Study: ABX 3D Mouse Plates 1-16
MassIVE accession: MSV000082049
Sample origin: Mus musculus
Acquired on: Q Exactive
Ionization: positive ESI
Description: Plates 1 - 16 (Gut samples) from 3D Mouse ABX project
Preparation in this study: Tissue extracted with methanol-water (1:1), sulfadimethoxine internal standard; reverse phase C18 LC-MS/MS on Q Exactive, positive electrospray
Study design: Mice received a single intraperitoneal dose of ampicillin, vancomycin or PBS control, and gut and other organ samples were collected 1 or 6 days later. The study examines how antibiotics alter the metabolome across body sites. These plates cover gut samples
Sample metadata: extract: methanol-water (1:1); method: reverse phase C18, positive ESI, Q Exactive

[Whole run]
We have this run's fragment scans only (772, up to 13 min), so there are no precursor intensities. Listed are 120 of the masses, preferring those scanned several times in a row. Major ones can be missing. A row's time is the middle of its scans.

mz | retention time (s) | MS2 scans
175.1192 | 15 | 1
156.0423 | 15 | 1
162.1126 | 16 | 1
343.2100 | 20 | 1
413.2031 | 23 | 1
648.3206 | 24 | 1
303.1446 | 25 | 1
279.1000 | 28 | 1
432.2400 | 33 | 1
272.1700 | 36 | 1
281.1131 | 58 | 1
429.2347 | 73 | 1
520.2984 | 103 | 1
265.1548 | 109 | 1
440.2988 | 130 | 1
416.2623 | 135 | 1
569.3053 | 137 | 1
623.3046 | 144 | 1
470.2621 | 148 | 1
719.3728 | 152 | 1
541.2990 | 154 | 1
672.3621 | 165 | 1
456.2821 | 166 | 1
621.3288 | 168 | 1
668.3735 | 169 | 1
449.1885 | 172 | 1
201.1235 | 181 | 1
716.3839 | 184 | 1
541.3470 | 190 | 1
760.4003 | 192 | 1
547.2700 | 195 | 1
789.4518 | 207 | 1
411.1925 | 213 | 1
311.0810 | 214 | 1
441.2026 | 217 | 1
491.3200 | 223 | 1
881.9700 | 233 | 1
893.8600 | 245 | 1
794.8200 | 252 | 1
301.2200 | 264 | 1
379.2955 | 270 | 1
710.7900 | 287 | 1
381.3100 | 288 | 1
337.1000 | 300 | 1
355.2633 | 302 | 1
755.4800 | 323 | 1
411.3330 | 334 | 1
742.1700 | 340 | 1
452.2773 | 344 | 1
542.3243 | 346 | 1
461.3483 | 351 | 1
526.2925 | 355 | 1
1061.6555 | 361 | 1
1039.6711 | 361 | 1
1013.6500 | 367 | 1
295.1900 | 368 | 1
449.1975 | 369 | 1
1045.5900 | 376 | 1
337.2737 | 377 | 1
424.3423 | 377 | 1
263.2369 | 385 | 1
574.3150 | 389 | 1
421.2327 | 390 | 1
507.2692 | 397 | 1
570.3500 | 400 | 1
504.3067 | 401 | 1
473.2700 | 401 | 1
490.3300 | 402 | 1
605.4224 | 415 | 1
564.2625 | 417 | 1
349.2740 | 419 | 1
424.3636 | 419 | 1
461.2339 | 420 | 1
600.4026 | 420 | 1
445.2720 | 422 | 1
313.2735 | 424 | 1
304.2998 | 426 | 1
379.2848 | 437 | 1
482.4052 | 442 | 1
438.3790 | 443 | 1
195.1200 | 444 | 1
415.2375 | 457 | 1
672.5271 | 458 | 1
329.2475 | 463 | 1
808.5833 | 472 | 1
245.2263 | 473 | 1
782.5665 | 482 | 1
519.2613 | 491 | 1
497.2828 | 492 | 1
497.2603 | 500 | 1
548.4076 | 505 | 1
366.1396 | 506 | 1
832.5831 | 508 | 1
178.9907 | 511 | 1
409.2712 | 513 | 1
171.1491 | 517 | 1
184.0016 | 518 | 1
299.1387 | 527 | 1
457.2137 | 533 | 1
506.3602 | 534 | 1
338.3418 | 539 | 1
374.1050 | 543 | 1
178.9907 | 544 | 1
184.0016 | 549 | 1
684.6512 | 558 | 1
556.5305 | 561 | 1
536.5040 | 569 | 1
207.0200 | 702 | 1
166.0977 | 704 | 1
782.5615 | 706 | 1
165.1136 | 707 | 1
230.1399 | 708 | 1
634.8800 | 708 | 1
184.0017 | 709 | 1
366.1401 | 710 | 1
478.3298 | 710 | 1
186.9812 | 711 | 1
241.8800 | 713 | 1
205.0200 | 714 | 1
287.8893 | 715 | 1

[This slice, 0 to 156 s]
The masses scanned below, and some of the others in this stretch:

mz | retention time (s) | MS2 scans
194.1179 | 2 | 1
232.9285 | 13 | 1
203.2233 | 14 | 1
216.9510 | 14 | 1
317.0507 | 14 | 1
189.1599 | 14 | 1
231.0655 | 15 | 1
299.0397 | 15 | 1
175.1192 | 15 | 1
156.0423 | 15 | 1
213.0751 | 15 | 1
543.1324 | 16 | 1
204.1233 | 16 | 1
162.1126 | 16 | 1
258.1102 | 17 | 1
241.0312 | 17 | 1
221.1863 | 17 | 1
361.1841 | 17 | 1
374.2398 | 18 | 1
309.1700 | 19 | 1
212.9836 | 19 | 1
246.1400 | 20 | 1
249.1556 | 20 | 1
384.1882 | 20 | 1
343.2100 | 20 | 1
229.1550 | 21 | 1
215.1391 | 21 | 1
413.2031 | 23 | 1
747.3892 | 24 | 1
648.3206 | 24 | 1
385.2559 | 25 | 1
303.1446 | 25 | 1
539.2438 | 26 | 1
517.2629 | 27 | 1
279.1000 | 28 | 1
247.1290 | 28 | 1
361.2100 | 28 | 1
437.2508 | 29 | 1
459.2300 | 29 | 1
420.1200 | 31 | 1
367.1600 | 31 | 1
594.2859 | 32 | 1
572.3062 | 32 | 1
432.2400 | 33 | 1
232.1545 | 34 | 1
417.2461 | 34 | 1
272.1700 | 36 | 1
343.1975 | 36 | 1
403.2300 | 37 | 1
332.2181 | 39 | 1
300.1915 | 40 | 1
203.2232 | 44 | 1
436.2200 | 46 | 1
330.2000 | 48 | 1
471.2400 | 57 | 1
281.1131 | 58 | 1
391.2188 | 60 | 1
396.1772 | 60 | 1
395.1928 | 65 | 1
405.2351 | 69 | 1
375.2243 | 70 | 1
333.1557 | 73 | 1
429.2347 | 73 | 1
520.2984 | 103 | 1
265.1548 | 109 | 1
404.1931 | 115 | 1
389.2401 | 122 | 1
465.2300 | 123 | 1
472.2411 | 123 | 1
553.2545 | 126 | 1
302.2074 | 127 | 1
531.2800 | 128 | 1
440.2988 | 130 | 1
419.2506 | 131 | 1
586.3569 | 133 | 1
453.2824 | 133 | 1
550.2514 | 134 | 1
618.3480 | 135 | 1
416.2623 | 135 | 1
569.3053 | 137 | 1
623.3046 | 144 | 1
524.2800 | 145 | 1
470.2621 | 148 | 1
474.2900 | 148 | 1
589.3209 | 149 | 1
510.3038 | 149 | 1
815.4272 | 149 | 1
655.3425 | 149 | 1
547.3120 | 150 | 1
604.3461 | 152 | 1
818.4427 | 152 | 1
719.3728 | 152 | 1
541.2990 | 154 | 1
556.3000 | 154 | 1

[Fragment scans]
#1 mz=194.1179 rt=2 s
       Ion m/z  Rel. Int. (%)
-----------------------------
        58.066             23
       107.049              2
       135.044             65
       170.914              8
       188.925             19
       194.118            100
Tentatively (4-carboxyphenyl)methyl-trimethylazanium, C[N+](C)(C)Cc1ccc(C(=O)O)cc1 or a related isomer (C11H16NO2, [M]+). Likely class: Benzene and substituted derivatives.
Annotated peaks: 194.118 C11H16NO2+ precursor; 135.044 C8H7O2+ loss of C3H9N; 58.066 C3H8N+
Candidates for C11H16NO2 [M]+, with the chance of each: (4-carboxyphenyl)methyl-trimethylazanium, C[N+](C)(C)Cc1ccc(C(=O)O)cc1: 39%; (3-carboxyphenyl)methyl-trimethylazanium, C[N+](C)(C)Cc1cccc(C(=O)O)c1: 3%; none of these: 58%

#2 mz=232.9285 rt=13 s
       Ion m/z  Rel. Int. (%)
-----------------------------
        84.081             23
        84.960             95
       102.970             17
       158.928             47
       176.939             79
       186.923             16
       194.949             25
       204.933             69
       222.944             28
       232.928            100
Likely inorganic or metal-containing ion.

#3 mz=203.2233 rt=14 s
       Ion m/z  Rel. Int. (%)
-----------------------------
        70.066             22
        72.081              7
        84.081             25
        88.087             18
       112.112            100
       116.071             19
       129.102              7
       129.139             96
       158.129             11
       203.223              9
[M+H]+ of C10H26N4, probably Spermine, NCCCNCCCCNCCCN. Likely class: Organonitrogen compounds.
Annotated peaks: 203.223 C10H27N4+ precursor; 129.139 C7H17N2+ (*CCCCNCCCN); 88.087 C3H10N3+; 84.081 C5H10N+; 72.081 C4H10N+; 70.066 C4H8N+
Candidates for C10H26N4 [M+H]+, with the chance of each: Spermine, NCCCNCCCCNCCCN: 86%; none of these: 14%

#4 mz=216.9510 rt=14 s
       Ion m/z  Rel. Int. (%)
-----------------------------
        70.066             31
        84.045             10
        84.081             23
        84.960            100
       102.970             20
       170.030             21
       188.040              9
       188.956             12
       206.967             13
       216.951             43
Likely inorganic or metal-containing ion. This scan alone may not settle the call.

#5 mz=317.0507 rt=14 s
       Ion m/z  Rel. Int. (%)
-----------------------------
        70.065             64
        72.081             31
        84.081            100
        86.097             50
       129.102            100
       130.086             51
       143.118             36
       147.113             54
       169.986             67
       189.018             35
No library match. No formula scored well. Fragments with one fitting formula: 86.097 C5H12N+, 84.081 C5H10N+, 72.081 C4H10N+, 70.065 C4H8N+. Commonly read as 86.097 (leucine or isoleucine immonium), 84.081 (lysine or pipecolate immonium), 70.065 (proline immonium), though other structures fit.

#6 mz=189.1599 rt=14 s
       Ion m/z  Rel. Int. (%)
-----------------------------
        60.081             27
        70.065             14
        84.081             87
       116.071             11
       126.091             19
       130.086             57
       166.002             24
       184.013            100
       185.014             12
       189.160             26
Composition C9H21N2O2+; not identified further.
Annotated peaks: 189.160 C9H21N2O2+ precursor; 130.086 C6H12NO2+ loss of C3H9N; 126.091 C7H12NO+; 116.071 C5H10NO2+ loss of C4H11N; 84.081 C5H10N+; 70.065 C4H8N+; 60.081 C3H10N+

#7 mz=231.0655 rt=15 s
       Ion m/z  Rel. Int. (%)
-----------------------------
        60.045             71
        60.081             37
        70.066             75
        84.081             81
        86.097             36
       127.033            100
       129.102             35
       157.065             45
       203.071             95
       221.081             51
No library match. No formula scored well. Mass differences fit CO to 203.071, C2H2O3 to 157.065. Fragments with one fitting formula: 86.097 C5H12N+, 84.081 C5H10N+, 70.066 C4H8N+, 60.081 C3H10N+, 60.045 C2H6NO+. Commonly read as 86.097 (leucine or isoleucine immonium), 84.081 (lysine or pipecolate immonium), 70.066 (proline immonium), though other structures fit.

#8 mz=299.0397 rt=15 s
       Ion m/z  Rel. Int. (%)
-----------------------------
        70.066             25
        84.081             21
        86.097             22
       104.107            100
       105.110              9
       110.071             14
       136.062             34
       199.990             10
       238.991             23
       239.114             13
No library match. No formula scored well. Fragments with one fitting formula: 136.062 C5H6N5+, 86.097 C5H12N+, 84.081 C5H10N+, 70.066 C4H8N+. Commonly read as 136.062 (protonated adenine), 86.097 (leucine or isoleucine immonium), 84.081 (lysine or pipecolate immonium), though other structures fit.

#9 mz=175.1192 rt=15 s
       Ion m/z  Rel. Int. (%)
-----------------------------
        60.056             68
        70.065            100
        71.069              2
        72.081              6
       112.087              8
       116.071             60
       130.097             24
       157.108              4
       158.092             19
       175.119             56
Neutral formula C6H14N4O2 ([M+H]+); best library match Arginine, SMILES N=C(N)NCCCC(N)C(=O)O.
Annotated peaks: 175.119 C6H15N4O2+ precursor; 158.092 C6H12N3O2+ loss of NH3; 157.108 C6H13N4O+ loss of H2O; 130.097 C5H12N3O+ loss of CH3NO; 116.071 C5H10NO2+ (*CCCC(N)C(=O)O); 112.087 C5H10N3+ loss of CH5NO2; 72.081 C4H10N+; 70.065 C4H8N+

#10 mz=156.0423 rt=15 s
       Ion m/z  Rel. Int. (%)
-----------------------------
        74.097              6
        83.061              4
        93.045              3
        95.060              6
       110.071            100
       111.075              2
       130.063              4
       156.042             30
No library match. No formula scored well.

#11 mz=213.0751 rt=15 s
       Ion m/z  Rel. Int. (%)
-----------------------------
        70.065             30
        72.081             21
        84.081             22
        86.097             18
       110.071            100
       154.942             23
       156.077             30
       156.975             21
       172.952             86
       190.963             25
Appears at about the same time as scan 9, and the two masses fit one molecule, C6H14N4O2, as [M+H]+ there and [M+K]+ here. That would make the ion C6H14KN4O2+.
Annotated peaks: 156.077 C6H10N3O2+; 110.071 C5H8N3+; 86.097 C5H12N+; 84.081 C5H10N+; 72.081 C4H10N+; 70.065 C4H8N+
Candidates for C6H14N4O2 [M+K]+, with the chance of each: Arginine, NC(N)=NCCCC(N)C(=O)O: 35%; none of these: 65%

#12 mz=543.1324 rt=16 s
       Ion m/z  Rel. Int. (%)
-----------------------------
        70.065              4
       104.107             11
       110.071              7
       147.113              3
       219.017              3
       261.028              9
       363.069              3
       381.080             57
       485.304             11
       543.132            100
C21H28NaO15+; most likely C21H28O15 as [M+Na]+. No structure assigned. This scan alone may not settle the call.
Annotated peaks: 543.132 C21H28NaO15+ precursor; 381.080 C15H18NaO10+; 363.069 C15H16NaO9+

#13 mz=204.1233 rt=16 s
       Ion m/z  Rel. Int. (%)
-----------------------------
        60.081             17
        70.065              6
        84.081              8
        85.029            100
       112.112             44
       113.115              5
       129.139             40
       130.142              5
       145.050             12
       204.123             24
Tentatively Acetylcarnitine, CC(=O)OC(CC(=O)O)C[N+](C)(C)C or a related isomer (C9H18NO4, [M]+).
Annotated peaks: 204.123 C9H18NO4+ precursor; 145.050 C6H9O4+ loss of C3H9N; 112.112 C7H14N+ loss of C2H4O4; 85.029 C4H5O2+; 84.081 C5H10N+; 70.065 C4H8N+; 60.081 C3H10N+

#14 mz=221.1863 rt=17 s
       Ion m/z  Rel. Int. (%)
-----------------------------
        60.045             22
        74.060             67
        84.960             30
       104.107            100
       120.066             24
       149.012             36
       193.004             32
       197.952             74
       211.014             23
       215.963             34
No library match. No formula scored well. Fragments with one fitting formula: 120.066 C4H10NO3+, 104.107 C5H14NO+, 74.060 C3H8NO+, 60.045 C2H6NO+. Commonly read as 104.107 (choline), though other structures fit.

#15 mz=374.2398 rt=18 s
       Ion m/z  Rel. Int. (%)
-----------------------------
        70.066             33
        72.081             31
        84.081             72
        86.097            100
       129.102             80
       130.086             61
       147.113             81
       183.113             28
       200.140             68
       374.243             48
Tentatively asparagylleucyllysine, CC(C)CC(NC(=O)C(N)CC(N)=O)C(=O)NC(CCCCN)C(=O)O or a related isomer (C16H31N5O5, [M+H]+). Likely class: Polypeptides.
Annotated peaks: 374.243 C16H32N5O5+ precursor; 200.140 C9H18N3O2+; 183.113 C9H15N2O2+; 147.113 C6H15N2O2+; 130.086 C6H12NO2+; 129.102 C6H13N2O+; 86.097 C5H12N+; 84.081 C5H10N+; 72.081 C4H10N+; 70.066 C4H8N+
Candidates for C16H31N5O5 [M+H]+, with the chance of each: asparagylleucyllysine, CC(C)CC(NC(=O)C(N)CC(N)=O)C(=O)NC(CCCCN)C(=O)O: 21%; asparagylisoleucyllysine, CCC(C)C(NC(=O)C(N)CC(N)=O)C(=O)NC(CCCCN)C(=O)O: 7%; none of these: 72%

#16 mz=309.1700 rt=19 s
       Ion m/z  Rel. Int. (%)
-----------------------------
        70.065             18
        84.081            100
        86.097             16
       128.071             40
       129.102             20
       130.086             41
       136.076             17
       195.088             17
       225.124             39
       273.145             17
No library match. No formula scored well. Fragments with one fitting formula: 136.076 C8H10NO+, 130.086 C6H12NO2+, 129.102 C6H13N2O+, 128.071 C6H10NO2+, 86.097 C5H12N+, 84.081 C5H10N+, 70.065 C4H8N+. Commonly read as 136.076 (tyrosine immonium), 86.097 (leucine or isoleucine immonium), 84.081 (lysine or pipecolate immonium), though other structures fit.

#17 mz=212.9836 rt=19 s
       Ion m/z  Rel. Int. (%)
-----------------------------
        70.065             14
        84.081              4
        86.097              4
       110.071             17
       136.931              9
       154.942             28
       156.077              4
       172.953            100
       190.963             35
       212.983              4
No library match. No formula scored well.

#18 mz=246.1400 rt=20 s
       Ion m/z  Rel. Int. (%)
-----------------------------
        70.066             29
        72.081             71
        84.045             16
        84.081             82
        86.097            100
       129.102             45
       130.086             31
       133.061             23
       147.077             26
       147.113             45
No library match. No formula scored well. Fragments with one fitting formula: 129.102 C6H13N2O+.

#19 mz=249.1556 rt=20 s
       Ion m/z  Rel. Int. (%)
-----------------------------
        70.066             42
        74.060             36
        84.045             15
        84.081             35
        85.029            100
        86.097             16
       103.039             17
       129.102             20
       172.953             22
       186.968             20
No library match. Ranked ion formulas (unconfirmed): C9H21N4O4+ 0.28. Fragments with one fitting formula: 129.102 C6H13N2O+, 86.097 C5H12N+, 85.029 C4H5O2+, 84.081 C5H10N+, 84.045 C4H6NO+, 74.060 C3H8NO+, 70.066 C4H8N+. Commonly read as 86.097 (leucine or isoleucine immonium), 84.081 (lysine or pipecolate immonium), 84.045 (glutamate or glutamine fragment), though other structures fit.

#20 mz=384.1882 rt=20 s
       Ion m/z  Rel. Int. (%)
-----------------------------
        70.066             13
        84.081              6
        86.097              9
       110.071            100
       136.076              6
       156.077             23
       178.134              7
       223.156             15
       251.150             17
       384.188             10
Tentatively CC(C)CC(NC(=O)C(Cc1cnc[nH]1)NC(=O)C(N)CC(=O)O)C(=O)O or a related isomer (C16H25N5O6, [M+H]+). Likely class: Polypeptides.
Annotated peaks: 384.188 C16H26N5O6+ precursor; 251.150 C12H19N4O2+; 223.156 C11H19N4O+; 178.134 C10H16N3+; 156.077 C6H10N3O2+; 136.076 C8H10NO+; 110.071 C5H8N3+; 86.097 C5H12N+; 84.081 C5H10N+; 70.066 C4H8N+

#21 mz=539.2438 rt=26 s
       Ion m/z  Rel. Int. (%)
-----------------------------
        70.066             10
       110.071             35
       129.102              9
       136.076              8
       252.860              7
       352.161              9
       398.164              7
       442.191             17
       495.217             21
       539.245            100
Tentative composition C21H36N6NaO9+.
Annotated peaks: 539.245 C21H36N6NaO9+ precursor; 495.217 C19H32N6NaO8+ loss of C2H4O; 442.191 C16H29N5NaO8+ loss of C5H7NO; 398.164 C14H25N5NaO7+; 136.076 C8H10NO+; 129.102 C6H13N2O+; 110.071 C5H8N3+; 70.066 C4H8N+

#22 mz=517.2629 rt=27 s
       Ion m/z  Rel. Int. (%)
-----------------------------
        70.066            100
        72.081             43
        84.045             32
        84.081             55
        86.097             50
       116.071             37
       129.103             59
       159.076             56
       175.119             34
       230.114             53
C21H37N6O9+; most likely C21H36N6O9 as [M+H]+. No structure assigned. Likely class: Polypeptides. This scan alone may not settle the call.
Annotated peaks: 230.114 C9H16N3O4+; 175.119 C6H15N4O2+; 159.076 C6H11N2O3+; 129.103 C6H13N2O+; 116.071 C5H10NO2+; 86.097 C5H12N+; 84.081 C5H10N+; 84.045 C4H6NO+; 72.081 C4H10N+; 70.066 C4H8N+
Candidates for C21H36N6O9 [M+H]+, with the chance of each: CC(C)C(NC(=O)C(N)CO)C(=O)NC(CC(N)=O)C(=O)N1CCCC1C(=O)NC(C(=O)O)C(C)O (in silico): 11%; none of these: 89%

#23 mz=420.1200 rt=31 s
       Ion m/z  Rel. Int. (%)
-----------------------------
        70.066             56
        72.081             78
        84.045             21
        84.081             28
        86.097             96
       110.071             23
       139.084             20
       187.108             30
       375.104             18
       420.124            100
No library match. Ranked ion formulas (unconfirmed): C12H27N3O9PS+ 0.17; C17H23N3NaO6S+ 0.11. Fragments with one fitting formula: 110.071 C5H8N3+, 86.097 C5H12N+, 84.081 C5H10N+, 84.045 C4H6NO+, 72.081 C4H10N+, 70.066 C4H8N+. Commonly read as 110.071 (histidine immonium), 86.097 (leucine or isoleucine immonium), 84.081 (lysine or pipecolate immonium), though other structures fit.

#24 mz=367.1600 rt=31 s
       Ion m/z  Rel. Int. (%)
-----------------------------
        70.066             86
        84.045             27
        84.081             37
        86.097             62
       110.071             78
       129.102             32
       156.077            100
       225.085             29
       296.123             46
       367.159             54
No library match. No formula scored well. Fragments with one fitting formula: 156.077 C6H10N3O2+, 129.102 C6H13N2O+, 110.071 C5H8N3+, 86.097 C5H12N+, 84.081 C5H10N+, 84.045 C4H6NO+, 70.066 C4H8N+. Commonly read as 110.071 (histidine immonium), 86.097 (leucine or isoleucine immonium), 84.081 (lysine or pipecolate immonium), though other structures fit.

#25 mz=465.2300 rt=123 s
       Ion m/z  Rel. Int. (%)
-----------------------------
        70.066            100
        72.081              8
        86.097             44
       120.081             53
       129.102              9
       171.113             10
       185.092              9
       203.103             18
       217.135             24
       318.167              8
Tentative composition C20H34N4NaO7+. This ion alone may not settle the call.
Annotated peaks: 318.167 C13H24N3O6+; 217.135 C13H17N2O+; 203.103 C8H15N2O4+; 185.092 C8H13N2O3+; 171.113 C8H15N2O2+; 129.102 C6H13N2O+; 120.081 C8H10N+; 86.097 C5H12N+; 72.081 C4H10N+; 70.066 C4H8N+

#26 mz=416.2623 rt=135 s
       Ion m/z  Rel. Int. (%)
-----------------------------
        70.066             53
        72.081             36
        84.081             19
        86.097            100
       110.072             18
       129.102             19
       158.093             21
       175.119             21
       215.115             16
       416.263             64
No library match. No formula scored well. Fragments with one fitting formula: 158.093 C6H12N3O2+, 129.102 C6H13N2O+, 110.072 C5H8N3+, 86.097 C5H12N+, 84.081 C5H10N+, 72.081 C4H10N+, 70.066 C4H8N+. Commonly read as 110.072 (histidine immonium), 86.097 (leucine or isoleucine immonium), 84.081 (lysine or pipecolate immonium), though other structures fit.

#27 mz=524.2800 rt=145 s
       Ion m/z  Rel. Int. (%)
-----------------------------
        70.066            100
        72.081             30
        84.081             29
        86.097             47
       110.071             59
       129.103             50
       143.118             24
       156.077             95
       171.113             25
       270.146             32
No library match. No formula scored well. Fragments with one fitting formula: 171.113 C8H15N2O2+, 156.077 C6H10N3O2+, 143.118 C7H15N2O+, 129.103 C6H13N2O+, 110.071 C5H8N3+, 86.097 C5H12N+, 84.081 C5H10N+, 72.081 C4H10N+, 70.066 C4H8N+. Commonly read as 110.071 (histidine immonium), 86.097 (leucine or isoleucine immonium), 84.081 (lysine or pipecolate immonium), though other structures fit.

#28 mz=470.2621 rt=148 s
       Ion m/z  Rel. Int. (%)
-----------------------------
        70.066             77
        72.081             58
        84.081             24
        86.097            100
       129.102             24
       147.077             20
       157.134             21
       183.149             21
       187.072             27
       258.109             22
C21H36N5O7+; most likely C21H35N5O7 as [M+H]+. No structure assigned. This scan alone may not settle the call.
Annotated peaks: 258.109 C10H16N3O5+; 187.072 C7H11N2O4+; 183.149 C10H19N2O+; 157.134 C8H17N2O+; 147.077 C5H11N2O3+; 129.102 C6H13N2O+; 86.097 C5H12N+; 84.081 C5H10N+; 72.081 C4H10N+; 70.066 C4H8N+

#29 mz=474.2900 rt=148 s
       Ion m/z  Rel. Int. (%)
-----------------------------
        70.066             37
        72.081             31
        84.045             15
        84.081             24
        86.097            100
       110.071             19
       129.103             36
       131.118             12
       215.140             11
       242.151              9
Tentative composition C21H40N5O7+.
Annotated peaks: 215.140 C10H19N2O3+; 131.118 C6H15N2O+; 129.103 C6H13N2O+; 110.071 C5H8N3+; 86.097 C5H12N+; 84.081 C5H10N+; 84.045 C4H6NO+; 72.081 C4H10N+; 70.066 C4H8N+

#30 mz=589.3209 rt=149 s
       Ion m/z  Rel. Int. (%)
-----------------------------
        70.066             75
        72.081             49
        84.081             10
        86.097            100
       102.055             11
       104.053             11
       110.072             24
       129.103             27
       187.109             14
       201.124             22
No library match. No formula scored well. Fragments with one fitting formula: 129.103 C6H13N2O+, 110.072 C5H8N3+, 102.055 C4H8NO2+, 86.097 C5H12N+, 84.081 C5H10N+, 72.081 C4H10N+, 70.066 C4H8N+. Commonly read as 110.072 (histidine immonium), 86.097 (leucine or isoleucine immonium), 70.066 (proline immonium), though other structures fit.

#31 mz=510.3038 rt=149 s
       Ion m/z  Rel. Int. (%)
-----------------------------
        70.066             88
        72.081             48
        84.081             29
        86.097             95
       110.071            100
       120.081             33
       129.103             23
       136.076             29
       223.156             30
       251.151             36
Tentative composition C23H40N7O6+. This scan alone may not settle the call.
Annotated peaks: 251.151 C12H19N4O2+; 223.156 C11H19N4O+; 136.076 C8H10NO+; 129.103 C6H13N2O+; 120.081 C8H10N+; 110.071 C5H8N3+; 86.097 C5H12N+; 84.081 C5H10N+; 72.081 C4H10N+; 70.066 C4H8N+

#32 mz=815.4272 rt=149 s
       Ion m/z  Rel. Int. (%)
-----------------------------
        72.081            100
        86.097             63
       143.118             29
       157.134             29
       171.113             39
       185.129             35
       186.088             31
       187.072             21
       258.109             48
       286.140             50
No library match. No formula scored well. Fragments with one fitting formula: 171.113 C8H15N2O2+, 157.134 C8H17N2O+, 143.118 C7H15N2O+, 86.097 C5H12N+, 72.081 C4H10N+. Commonly read as 86.097 (leucine or isoleucine immonium), though other structures fit.

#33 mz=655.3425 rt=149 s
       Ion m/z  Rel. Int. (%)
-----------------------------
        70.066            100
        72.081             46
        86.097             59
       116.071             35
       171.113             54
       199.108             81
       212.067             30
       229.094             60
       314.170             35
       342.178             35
C28H47N8O10+; most likely C28H46N8O10 as [M+H]+. No structure assigned. Likely class: Polypeptides.
Annotated peaks: 342.178 C14H24N5O5+; 212.067 C8H10N3O4+; 199.108 C9H15N2O3+; 171.113 C8H15N2O2+; 116.071 C5H10NO2+; 86.097 C5H12N+; 72.081 C4H10N+; 70.066 C4H8N+

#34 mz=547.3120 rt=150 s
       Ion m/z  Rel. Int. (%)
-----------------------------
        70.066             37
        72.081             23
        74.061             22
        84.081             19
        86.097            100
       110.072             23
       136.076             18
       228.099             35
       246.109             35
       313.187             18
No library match. No formula scored well. Fragments with one fitting formula: 136.076 C8H10NO+, 110.072 C5H8N3+, 86.097 C5H12N+, 84.081 C5H10N+, 74.061 C3H8NO+, 72.081 C4H10N+, 70.066 C4H8N+. Commonly read as 136.076 (tyrosine immonium), 110.072 (histidine immonium), 86.097 (leucine or isoleucine immonium), though other structures fit.

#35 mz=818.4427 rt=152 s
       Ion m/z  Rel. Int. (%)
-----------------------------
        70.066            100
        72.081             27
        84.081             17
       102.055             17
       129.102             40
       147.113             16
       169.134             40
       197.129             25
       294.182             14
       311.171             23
Tentatively CC(C)C(N)C(=O)NC(CC(=O)O)C(=O)N1CCCC1C(=O)NC(C(=O)NC(CC(N)=O)C(=O)NC(Cc1ccccc1)C(=O)NC(CCCCN)C(=O)O)C(C)C or a related isomer (C38H59N9O11, [M+H]+).
Annotated peaks: 294.182 C15H24N3O3+; 197.129 C10H17N2O2+; 169.134 C9H17N2O+; 147.113 C6H15N2O2+; 129.102 C6H13N2O+; 102.055 C4H8NO2+; 84.081 C5H10N+; 72.081 C4H10N+; 70.066 C4H8N+

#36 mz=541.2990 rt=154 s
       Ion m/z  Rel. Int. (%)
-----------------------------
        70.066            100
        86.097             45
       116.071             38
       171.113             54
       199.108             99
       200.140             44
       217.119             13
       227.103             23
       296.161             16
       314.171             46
C24H41N6O8+; most likely C24H40N6O8 as [M+H]+. No structure assigned.
Annotated peaks: 314.171 C14H24N3O5+; 296.161 C14H22N3O4+; 217.119 C9H17N2O4+; 200.140 C9H18N3O2+; 199.108 C9H15N2O3+; 171.113 C8H15N2O2+; 116.071 C5H10NO2+; 86.097 C5H12N+; 70.066 C4H8N+

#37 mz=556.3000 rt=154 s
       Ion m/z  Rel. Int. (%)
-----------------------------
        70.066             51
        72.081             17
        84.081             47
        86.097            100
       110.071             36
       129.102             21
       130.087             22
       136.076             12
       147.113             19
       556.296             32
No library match. No formula scored well. Fragments with one fitting formula: 147.113 C6H15N2O2+, 136.076 C8H10NO+, 130.087 C6H12NO2+, 129.102 C6H13N2O+, 110.071 C5H8N3+, 86.097 C5H12N+, 84.081 C5H10N+, 72.081 C4H10N+, 70.066 C4H8N+. Commonly read as 110.071 (histidine immonium), 86.097 (leucine or isoleucine immonium), 84.081 (lysine or pipecolate immonium), though other structures fit.

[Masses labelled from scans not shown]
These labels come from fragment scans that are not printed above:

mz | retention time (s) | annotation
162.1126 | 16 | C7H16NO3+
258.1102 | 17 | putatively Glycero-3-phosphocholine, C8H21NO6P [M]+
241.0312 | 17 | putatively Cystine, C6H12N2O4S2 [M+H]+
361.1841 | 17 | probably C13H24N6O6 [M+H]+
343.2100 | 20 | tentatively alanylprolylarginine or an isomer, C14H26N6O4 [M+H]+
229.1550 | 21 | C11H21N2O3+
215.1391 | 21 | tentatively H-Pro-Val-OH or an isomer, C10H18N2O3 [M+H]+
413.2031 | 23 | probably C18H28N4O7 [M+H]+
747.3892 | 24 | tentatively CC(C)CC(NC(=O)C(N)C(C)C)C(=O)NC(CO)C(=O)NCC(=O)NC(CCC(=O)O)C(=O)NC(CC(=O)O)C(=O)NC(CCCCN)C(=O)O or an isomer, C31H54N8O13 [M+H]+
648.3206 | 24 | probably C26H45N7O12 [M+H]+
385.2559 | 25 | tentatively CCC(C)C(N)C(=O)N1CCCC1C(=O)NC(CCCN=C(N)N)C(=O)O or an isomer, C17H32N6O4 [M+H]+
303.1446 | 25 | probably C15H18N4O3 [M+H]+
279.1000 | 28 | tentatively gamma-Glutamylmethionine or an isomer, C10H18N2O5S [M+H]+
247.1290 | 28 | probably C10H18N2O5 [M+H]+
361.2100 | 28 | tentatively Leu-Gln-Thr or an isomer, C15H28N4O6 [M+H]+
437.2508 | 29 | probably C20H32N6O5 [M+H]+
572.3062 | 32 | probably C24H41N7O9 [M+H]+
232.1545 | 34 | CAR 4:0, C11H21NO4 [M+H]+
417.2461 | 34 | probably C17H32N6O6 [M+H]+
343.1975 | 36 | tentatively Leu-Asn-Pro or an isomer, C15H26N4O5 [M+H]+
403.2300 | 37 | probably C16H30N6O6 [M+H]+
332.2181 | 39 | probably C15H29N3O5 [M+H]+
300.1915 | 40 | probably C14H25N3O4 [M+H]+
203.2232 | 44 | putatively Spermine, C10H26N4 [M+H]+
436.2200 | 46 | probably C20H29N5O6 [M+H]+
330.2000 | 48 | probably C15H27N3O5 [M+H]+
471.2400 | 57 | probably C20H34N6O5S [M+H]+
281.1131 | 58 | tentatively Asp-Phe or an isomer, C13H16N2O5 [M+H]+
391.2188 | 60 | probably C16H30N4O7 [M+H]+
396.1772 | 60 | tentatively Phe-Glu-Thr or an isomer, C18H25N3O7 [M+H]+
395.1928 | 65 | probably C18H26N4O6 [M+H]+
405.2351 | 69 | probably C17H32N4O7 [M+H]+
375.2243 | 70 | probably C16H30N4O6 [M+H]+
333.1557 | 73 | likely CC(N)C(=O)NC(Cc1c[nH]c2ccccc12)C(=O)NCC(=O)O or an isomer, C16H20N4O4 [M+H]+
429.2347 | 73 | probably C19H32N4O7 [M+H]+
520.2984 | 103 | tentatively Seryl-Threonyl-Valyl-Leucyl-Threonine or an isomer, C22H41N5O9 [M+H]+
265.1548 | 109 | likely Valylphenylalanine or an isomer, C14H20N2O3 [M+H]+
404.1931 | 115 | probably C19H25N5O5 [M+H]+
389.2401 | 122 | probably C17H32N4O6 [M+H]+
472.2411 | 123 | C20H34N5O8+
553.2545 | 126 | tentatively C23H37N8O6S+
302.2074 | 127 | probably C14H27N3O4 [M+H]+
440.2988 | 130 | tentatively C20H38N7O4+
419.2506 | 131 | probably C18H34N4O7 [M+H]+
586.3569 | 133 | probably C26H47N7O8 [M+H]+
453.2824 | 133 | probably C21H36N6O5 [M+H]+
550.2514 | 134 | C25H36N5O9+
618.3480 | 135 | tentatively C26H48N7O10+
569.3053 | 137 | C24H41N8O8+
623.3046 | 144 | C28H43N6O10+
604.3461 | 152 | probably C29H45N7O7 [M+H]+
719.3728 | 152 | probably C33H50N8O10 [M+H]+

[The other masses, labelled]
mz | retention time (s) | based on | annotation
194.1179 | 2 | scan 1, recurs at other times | tentatively (4-carboxyphenyl)methyl-trimethylazanium or an isomer, C11H16NO2 [M]+, usually a lab contaminant (perhaps background, or a peak's tail)
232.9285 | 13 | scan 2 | probably an inorganic or metal-containing ion
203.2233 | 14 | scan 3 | likely Spermine, C10H26N4 [M+H]+
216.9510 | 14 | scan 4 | probably an inorganic or metal-containing ion
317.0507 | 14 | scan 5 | no label
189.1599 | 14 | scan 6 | C9H21N2O2+
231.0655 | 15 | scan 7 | no label
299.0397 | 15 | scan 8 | no label
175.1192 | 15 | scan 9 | putatively Arginine, C6H14N4O2 [M+H]+
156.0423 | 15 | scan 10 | no label
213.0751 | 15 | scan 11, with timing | probably [M+K]+ of the molecule that gives 175.1192 (putatively Arginine)
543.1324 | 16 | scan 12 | probably C21H28O15 [M+Na]+
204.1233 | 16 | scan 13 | tentatively Acetylcarnitine or an isomer, C9H18NO4 [M]+
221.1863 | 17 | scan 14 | no label
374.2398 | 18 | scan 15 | tentatively asparagylleucyllysine or an isomer, C16H31N5O5 [M+H]+
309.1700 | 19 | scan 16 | no label
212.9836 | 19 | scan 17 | no label
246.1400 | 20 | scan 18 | no label
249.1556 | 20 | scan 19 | no label
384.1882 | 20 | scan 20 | tentatively CC(C)CC(NC(=O)C(Cc1cnc[nH]1)NC(=O)C(N)CC(=O)O)C(=O)O or an isomer, C16H25N5O6 [M+H]+
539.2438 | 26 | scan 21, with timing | probably [M+Na]+ of the molecule that gives 517.2629 (C21H36N6O9)
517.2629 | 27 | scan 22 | probably C21H36N6O9 [M+H]+
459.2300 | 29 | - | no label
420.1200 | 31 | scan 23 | no label
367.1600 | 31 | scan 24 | no label
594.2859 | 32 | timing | probably [M+Na]+ of the molecule that gives 572.3062 (C24H41N7O9)
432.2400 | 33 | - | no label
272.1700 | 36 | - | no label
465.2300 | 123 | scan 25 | tentatively C20H34N4NaO7+
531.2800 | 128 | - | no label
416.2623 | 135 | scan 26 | no label
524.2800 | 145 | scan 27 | no label
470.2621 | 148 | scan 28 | probably C21H35N5O7 [M+H]+
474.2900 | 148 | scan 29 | tentatively C21H40N5O7+
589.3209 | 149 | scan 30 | no label
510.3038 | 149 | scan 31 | tentatively C23H40N7O6+
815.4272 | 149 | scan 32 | no label
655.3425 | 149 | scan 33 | probably C28H46N8O10 [M+H]+
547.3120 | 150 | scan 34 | no label
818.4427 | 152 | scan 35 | tentatively CC(C)C(N)C(=O)NC(CC(=O)O)C(=O)N1CCCC1C(=O)NC(C(=O)NC(CC(N)=O)C(=O)NC(Cc1ccccc1)C(=O)NC(CCCCN)C(=O)O)C(C)C or an isomer, C38H59N9O11 [M+H]+
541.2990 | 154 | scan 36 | probably C24H40N6O8 [M+H]+
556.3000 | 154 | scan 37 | no label

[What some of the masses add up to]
- At 15 s, 2 masses probably come from one molecule, putatively Arginine (C6H14N4O2): 175.1192 [M+H]+ and 213.0751 [M+K]+.
- At 27 s, 2 masses probably come from one molecule, C21H36N6O9: 517.2629 [M+H]+ and 539.2438 [M+Na]+.
- At 32 s, 2 masses probably come from one molecule, C24H41N7O9: 572.3062 [M+H]+ and 594.2859 [M+Na]+.